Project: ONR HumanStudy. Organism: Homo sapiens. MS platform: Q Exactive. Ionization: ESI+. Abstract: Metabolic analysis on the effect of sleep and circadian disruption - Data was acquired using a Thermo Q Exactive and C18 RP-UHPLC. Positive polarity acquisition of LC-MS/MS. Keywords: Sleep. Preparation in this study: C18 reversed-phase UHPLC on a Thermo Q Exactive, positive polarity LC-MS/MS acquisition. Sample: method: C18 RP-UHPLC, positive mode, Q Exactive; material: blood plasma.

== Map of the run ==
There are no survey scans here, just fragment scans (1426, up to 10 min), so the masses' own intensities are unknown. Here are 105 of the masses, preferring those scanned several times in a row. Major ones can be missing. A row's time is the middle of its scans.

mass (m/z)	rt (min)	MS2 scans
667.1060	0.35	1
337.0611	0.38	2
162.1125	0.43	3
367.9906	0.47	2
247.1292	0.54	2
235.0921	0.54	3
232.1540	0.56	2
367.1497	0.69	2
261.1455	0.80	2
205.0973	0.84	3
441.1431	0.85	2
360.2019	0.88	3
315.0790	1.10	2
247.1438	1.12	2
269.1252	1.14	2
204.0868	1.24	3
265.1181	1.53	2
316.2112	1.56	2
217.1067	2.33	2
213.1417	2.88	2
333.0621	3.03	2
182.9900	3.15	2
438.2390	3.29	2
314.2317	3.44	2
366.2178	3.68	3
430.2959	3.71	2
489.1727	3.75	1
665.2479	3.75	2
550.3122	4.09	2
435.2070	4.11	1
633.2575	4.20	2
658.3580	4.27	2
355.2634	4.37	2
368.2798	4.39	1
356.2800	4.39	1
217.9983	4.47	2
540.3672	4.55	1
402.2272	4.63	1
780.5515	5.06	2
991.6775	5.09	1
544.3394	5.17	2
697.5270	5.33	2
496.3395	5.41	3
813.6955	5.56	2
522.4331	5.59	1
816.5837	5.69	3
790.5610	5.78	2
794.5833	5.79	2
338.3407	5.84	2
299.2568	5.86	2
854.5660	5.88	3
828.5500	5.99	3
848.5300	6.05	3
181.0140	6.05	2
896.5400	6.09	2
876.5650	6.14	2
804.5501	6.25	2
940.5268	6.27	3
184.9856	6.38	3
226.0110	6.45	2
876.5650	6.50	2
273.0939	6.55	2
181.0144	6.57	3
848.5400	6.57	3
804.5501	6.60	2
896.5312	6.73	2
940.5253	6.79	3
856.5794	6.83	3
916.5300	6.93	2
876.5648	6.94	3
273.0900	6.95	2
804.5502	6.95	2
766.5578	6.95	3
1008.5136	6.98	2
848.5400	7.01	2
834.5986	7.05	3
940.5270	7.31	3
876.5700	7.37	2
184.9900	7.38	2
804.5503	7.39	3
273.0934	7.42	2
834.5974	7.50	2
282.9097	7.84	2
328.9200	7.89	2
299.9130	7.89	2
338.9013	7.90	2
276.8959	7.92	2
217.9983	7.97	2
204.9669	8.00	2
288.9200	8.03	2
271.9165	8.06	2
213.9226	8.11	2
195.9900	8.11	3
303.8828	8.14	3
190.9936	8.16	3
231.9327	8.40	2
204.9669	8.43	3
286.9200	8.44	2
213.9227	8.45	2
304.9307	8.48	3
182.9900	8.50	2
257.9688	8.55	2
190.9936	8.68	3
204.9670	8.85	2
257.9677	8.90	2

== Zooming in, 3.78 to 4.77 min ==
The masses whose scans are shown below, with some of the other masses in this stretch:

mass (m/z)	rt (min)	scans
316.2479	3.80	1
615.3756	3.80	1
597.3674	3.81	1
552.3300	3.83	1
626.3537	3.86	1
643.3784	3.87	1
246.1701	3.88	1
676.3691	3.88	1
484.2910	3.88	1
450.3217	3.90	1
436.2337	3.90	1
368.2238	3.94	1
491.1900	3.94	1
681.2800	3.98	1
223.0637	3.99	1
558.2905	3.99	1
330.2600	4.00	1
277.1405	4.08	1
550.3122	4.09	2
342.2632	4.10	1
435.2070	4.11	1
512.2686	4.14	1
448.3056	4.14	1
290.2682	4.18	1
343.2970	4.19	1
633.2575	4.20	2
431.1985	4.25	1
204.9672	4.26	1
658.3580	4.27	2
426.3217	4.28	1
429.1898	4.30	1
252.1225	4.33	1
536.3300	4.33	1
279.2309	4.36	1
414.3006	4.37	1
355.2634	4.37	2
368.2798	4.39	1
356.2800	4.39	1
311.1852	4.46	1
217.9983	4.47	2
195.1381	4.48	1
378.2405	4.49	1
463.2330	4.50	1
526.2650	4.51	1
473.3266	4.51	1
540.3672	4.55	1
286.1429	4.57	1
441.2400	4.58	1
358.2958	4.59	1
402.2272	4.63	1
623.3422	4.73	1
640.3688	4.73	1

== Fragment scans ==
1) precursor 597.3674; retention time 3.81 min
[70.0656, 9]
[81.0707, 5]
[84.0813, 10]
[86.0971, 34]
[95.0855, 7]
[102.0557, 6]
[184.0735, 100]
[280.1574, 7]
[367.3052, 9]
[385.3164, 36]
By mass alone: 102.0557 C4H8NO2+, 95.0855 C7H11+, 86.0971 C5H12N+, 84.0813 C5H10N+, 70.0656 C4H8N+.

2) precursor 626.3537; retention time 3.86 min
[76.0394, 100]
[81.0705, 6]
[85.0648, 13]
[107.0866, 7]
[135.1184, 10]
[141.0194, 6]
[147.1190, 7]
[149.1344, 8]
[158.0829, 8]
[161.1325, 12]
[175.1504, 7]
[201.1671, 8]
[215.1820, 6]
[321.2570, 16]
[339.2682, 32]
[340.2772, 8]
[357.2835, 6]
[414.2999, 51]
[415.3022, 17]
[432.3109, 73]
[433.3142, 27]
Fragment formulas: 432.3109 C26H42NO4+, 414.2999 C26H40NO3+, 76.0394 C2H6NO2+. Ion C32H52NO11+, likely [M+H]+ of C32H51NO11; structure open. Estimated probability 0.94. Class: Steroids and steroid derivatives.
Chance of each structure for C32H51NO11 [M+H]+:
  17% Glycochenodeoxycholic acid 3-glucuronide, CC(CCC(=O)NCC(=O)O)C1CCC2C3C(O)CC4CC(OC5OC(C(=O)O)C(O)C(O)C5O)CCC4(C)C3CCC12C
  12% CC(CCC(=O)NCC(=O)O)C1CCC2C3CCC4CC(OC5OC(C(=O)O)C(O)C(O)C5O)CCC4(C)C3CC(O)C12C (in silico)
  71% not listed

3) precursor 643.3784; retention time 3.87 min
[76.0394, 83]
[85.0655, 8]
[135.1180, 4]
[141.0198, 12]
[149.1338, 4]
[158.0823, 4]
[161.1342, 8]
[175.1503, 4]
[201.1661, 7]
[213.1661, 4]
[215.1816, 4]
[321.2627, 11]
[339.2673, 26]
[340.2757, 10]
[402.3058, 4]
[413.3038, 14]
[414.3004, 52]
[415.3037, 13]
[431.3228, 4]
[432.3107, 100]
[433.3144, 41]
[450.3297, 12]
Appears at about the same time as scan 2, and the two masses fit one molecule, C32H51NO11, as [M+H]+ there and [M+NH4]+ here. Assigned product ions: 432.3107 C26H42NO4+, 414.3004 C26H40NO3+, 76.0394 C2H6NO2+. Tentatively Glycochenodeoxycholic acid 3-glucuronide, CC(CCC(=O)NCC(=O)O)C1CCC2C3C(O)CC4CC(OC5OC(C(=O)O)C(O)C(O)C5O)CCC4(C)C3CCC12C or a related isomer (C32H51NO11, [M+NH4]+). Estimated probability 0.52. Class: Steroids and steroid derivatives.
Chance of each structure for C32H51NO11 [M+NH4]+:
  33% Glycochenodeoxycholic acid 3-glucuronide, CC(CCC(=O)NCC(=O)O)C1CCC2C3C(O)CC4CC(OC5OC(C(=O)O)C(O)C(O)C5O)CCC4(C)C3CCC12C
  67% not listed

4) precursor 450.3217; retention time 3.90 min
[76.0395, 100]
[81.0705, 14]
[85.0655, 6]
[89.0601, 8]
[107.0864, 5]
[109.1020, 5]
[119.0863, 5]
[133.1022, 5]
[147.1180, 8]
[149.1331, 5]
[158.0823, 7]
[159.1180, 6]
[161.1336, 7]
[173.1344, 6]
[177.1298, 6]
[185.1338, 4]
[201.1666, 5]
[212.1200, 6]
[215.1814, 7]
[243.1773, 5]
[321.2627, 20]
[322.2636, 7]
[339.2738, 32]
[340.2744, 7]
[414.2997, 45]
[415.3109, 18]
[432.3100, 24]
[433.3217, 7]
Precursor loses H2O to 432.3100, 2 H2O to 414.2997. Assigned ions: 432.3100 C26H42NO4+, 414.2997 C26H40NO3+, 76.0395 C2H6NO2+. [M+H]+ of C26H43NO5; probably Glycoursodeoxycholic acid, CC(CCC(=O)NCC(=O)O)C1CCC2C3C(O)CC4CC(O)CCC4(C)C3CCC12C or a near isomer. Estimated probability 0.88. Class: Steroids and steroid derivatives.

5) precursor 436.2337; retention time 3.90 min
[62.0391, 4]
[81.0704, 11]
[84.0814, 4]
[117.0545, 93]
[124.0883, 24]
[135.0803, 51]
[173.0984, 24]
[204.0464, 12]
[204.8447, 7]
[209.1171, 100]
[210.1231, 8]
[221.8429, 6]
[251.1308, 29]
Ion C23H34NO7+, likely [M+NH4]+ of C23H30O7; structure open. Estimated probability 0.97. Class: Benzene and substituted derivatives.
Chance of each structure for C23H30O7 [M+NH4]+:
  20% CC(=O)OCC(O)COc1ccc(C(C)(C)c2ccc(OCC(O)CO)cc2)cc1 (in silico)
  4% CC(=O)OC(CO)COc1ccc(C(C)(C)c2ccc(OCC(O)CO)cc2)cc1 (in silico)
  76% not listed

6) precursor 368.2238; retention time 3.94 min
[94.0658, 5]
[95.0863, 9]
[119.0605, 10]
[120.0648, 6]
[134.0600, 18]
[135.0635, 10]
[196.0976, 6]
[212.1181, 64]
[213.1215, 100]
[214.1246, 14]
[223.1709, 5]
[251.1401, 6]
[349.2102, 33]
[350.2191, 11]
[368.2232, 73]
By mass alone: 120.0648 C4H10NO3+, 95.0863 C7H11+, 94.0658 C6H8N+.

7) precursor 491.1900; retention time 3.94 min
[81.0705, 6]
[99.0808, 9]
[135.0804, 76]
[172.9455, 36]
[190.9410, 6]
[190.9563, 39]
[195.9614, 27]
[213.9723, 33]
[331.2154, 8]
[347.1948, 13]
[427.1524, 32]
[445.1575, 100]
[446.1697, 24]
Precursor loses CH3NO to 446.1697. By mass alone: 81.0705 C6H9+.

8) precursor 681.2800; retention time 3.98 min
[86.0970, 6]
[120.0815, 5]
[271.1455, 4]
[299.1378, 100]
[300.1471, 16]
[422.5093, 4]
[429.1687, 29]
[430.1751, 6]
By mass alone: 120.0815 C8H10N+, 86.0970 C5H12N+.

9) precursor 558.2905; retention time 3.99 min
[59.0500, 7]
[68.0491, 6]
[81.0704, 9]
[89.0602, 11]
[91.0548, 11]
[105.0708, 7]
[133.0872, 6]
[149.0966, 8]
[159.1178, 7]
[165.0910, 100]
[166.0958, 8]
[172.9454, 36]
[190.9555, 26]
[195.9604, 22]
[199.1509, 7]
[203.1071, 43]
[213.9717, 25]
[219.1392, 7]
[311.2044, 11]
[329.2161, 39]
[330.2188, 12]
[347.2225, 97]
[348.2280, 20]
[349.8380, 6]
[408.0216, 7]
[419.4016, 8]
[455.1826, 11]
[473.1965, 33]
Assigned ions: 347.2225 C21H31O4+, 165.0910 C10H13O2+. Ion C27H44NO11+, likely [M+NH4]+ of C27H40O11; structure open. Estimated probability 0.94.

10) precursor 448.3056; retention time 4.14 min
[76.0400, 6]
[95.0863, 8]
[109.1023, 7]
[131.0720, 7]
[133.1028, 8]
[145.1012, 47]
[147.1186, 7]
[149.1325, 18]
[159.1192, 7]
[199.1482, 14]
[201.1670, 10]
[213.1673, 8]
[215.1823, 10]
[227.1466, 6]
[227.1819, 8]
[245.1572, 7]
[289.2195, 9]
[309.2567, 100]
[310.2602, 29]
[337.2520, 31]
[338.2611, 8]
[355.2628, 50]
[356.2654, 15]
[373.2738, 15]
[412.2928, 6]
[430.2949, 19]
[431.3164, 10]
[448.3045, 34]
Peaks explained: 355.2628 C24H35O2+, 309.2567 C23H33+, 145.1012 C11H13+. Ion C26H42NO5+, likely [M+H]+ of C26H41NO5; structure open. Estimated probability 0.93. Class: Steroids and steroid derivatives.
Chance of each structure for C26H41NO5 [M+H]+:
  12% CC(CCC(=O)NCC(=O)O)C1CCC2C3CCC4CC(O)CCC4(C)C3CC(=O)C12C (in silico)
  88% not listed

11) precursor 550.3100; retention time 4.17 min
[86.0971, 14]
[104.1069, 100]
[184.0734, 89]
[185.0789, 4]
Fragments: 184.0734 C5H15NO4P+, 104.1069 C5H14NO+, 86.0971 C5H12N+. The ion is C26H49NO9P+. Estimated probability 0.93. Class: Glycerophospholipids.

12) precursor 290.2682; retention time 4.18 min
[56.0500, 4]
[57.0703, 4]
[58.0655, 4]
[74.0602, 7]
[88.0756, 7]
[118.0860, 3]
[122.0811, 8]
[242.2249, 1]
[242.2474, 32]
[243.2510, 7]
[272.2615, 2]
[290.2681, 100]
Fragments: 242.2474 C15H32NO+, 122.0811 C4H12NO3+. Ion C16H36NO3+, likely [M+H]+ of C16H35NO3; structure open. Estimated probability 0.90. Class: Organonitrogen compounds.
Chance of each structure for C16H35NO3 [M+H]+:
  49% N,N-bis(2-hydroxyethyl)dodecan-1-amine oxide, CCCCCCCCCCCC[N+]([O-])(CCO)CCO
  51% not listed

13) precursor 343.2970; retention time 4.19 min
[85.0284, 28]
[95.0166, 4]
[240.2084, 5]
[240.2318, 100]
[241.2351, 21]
Fragment formulas: 240.2318 C15H30NO+, 85.0284 C4H5O2+. Lauramidopropyl betaine, CCCCCCCCCCCC(=O)NCCC[N+](C)(C)CC(=O)[O-] or a close isomer (C19H39N2O3, [M]+). Estimated probability 0.97. Class: Carboxylic acids and derivatives.

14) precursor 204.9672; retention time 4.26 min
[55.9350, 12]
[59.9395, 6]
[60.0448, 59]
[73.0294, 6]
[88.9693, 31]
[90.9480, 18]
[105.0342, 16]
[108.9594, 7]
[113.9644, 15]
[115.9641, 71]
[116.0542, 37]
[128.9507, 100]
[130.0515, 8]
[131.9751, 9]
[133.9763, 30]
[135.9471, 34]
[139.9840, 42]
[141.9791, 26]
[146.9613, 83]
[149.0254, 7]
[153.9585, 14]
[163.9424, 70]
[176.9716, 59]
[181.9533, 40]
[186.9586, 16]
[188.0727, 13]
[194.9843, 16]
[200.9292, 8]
Likely inorganic or metal-containing ion. Estimated probability 0.80.

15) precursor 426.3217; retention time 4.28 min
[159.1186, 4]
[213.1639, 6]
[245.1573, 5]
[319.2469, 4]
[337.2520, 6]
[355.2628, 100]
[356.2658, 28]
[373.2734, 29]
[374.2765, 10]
Fragment formulas: 373.2734 C24H37O3+, 355.2628 C24H35O2+. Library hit: cholic acid; C24H40O5; [M+NH4]+; CC(CCC(=O)O)C1CCC2C3C(O)CC4CC(O)CCC4(C)C3CC(O)C12C. Belongs to Steroids and steroid derivatives.

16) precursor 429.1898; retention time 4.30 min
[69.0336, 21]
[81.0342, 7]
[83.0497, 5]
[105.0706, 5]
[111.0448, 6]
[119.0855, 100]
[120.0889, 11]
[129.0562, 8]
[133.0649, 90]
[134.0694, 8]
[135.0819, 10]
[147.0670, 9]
The ion is C24H29O7+. Estimated probability 0.94.

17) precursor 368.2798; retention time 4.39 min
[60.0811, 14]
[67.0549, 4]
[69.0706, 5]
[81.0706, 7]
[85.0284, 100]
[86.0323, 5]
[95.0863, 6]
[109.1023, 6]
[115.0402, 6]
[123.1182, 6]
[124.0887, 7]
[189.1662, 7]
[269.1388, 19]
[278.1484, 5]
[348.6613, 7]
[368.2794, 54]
Fragment formulas: 95.0863 C7H11+, 85.0284 C4H5O2+, 81.0706 C6H9+, 60.0811 C3H10N+. The ion is C21H38NO4+. Estimated probability 0.99. Class: Fatty Acyls.

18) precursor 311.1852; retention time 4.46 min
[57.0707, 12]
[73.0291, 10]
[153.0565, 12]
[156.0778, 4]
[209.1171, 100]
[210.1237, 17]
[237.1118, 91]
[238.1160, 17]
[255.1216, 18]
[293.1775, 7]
Assigned ions: 255.1216 C13H19O5+, 237.1118 C13H17O4+, 209.1171 C12H17O3+, 57.0707 C4H9+. Ion C17H27O5+, likely [M+H]+ of C17H26O5; structure open. Estimated probability 0.80.

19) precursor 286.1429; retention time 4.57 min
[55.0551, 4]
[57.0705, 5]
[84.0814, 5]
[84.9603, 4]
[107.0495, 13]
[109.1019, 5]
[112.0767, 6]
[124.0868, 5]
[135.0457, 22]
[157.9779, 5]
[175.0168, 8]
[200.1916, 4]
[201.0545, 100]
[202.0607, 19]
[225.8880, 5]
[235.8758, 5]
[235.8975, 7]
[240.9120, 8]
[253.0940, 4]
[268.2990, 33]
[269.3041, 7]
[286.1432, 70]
Fragment formulas: 201.0545 C12H9O3+, 112.0767 C6H10NO+, 109.1019 C8H13+, 107.0495 C7H7O+, 84.0814 C5H10N+, 57.0705 C4H9+. The ion is C17H20NO3+. Estimated probability 0.99. Class: Benzodioxoles.

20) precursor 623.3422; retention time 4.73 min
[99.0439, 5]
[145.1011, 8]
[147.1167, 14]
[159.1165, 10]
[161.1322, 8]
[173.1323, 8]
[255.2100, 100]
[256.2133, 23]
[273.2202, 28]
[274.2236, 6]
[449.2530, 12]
Peaks explained: 449.2530 C25H37O7+, 273.2202 C19H29O+, 255.2100 C19H27+, 147.1167 C11H15+. Ion C33H51O11+, likely [M+H]+ of C33H50O11; structure open. Estimated probability 0.95. Class: Steroids and steroid derivatives.
Chance of each structure for C33H50O11 [M+H]+:
  14% CC1C2C(CC3C4CCC5CC(OC6OC(C(=O)O)C(O)C(O)C6O)CCC5(C)C4CCC32C)OC12CCC(C(=O)O)CO2 (in silico)
  86% not listed

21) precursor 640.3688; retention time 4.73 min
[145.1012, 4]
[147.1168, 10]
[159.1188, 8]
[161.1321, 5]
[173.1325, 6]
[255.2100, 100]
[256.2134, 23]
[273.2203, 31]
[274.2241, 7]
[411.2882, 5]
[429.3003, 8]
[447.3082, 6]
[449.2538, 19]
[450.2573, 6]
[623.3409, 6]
Comes out with scan 20, and the two masses fit one molecule, C33H50O11, as [M+H]+ there and [M+NH4]+ here. The ion is then C33H54NO11+.

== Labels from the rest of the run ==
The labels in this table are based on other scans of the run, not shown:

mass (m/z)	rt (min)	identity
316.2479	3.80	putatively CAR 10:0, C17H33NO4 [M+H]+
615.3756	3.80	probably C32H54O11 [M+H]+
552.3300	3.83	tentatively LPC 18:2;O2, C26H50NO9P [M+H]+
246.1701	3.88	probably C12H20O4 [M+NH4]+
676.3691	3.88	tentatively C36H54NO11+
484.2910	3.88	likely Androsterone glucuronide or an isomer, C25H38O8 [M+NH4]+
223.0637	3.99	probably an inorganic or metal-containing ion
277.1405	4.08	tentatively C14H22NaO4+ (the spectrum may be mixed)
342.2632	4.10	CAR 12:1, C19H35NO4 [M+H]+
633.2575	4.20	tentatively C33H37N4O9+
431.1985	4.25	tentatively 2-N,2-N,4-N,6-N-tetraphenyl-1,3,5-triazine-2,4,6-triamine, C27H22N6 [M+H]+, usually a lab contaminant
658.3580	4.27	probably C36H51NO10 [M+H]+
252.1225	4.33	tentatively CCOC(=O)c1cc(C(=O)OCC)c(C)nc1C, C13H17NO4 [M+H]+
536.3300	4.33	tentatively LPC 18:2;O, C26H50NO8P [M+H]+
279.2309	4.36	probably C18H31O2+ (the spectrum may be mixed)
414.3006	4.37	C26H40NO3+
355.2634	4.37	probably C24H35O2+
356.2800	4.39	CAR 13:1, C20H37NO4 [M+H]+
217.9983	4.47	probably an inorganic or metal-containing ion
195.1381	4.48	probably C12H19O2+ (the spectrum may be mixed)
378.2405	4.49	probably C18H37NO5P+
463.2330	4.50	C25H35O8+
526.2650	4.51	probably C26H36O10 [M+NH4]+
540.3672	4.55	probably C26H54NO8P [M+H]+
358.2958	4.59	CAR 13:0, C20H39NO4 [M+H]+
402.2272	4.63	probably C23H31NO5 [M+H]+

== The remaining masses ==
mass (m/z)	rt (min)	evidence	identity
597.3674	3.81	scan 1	not assigned
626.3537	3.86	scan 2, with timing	probably [M+H]+ of the molecule that gives 643.3784 (tentatively Glycochenodeoxycholic acid 3-glucuronide or an isomer)
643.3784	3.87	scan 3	tentatively Glycochenodeoxycholic acid 3-glucuronide or an isomer, C32H51NO11 [M+NH4]+
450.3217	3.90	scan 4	likely Glycoursodeoxycholic acid or an isomer, C26H43NO5 [M+H]+
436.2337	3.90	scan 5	probably C23H30O7 [M+NH4]+
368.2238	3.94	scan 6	not assigned
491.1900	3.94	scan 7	not assigned
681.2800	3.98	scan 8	not assigned
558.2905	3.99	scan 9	probably C27H40O11 [M+NH4]+
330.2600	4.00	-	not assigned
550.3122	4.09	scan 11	C26H49NO9P+
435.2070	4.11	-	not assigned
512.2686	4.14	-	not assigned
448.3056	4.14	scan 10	probably C26H41NO5 [M+H]+
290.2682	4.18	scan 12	probably C16H35NO3 [M+H]+
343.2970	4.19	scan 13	Lauramidopropyl betaine or an isomer, C19H39N2O3 [M]+, usually a lab contaminant
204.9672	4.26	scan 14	probably an inorganic or metal-containing ion
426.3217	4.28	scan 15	putatively cholic acid, C24H40O5 [M+NH4]+
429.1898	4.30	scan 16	C24H29O7+
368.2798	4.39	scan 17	C21H38NO4+
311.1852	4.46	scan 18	probably C17H26O5 [M+H]+
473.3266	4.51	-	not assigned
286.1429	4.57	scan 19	C17H20NO3+
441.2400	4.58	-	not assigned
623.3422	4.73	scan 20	probably C33H50O11 [M+H]+
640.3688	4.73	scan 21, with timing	probably [M+NH4]+ of the molecule that gives 623.3422 (C33H50O11)

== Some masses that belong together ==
- At 3.87 min, 2 masses probably come from one molecule, tentatively Glycochenodeoxycholic acid 3-glucuronide or an isomer (C32H51NO11): 643.3784 [M+NH4]+ and 626.3537 [M+H]+.
- At 4.73 min, 2 masses probably come from one molecule, C33H50O11: 623.3422 [M+H]+ and 640.3688 [M+NH4]+.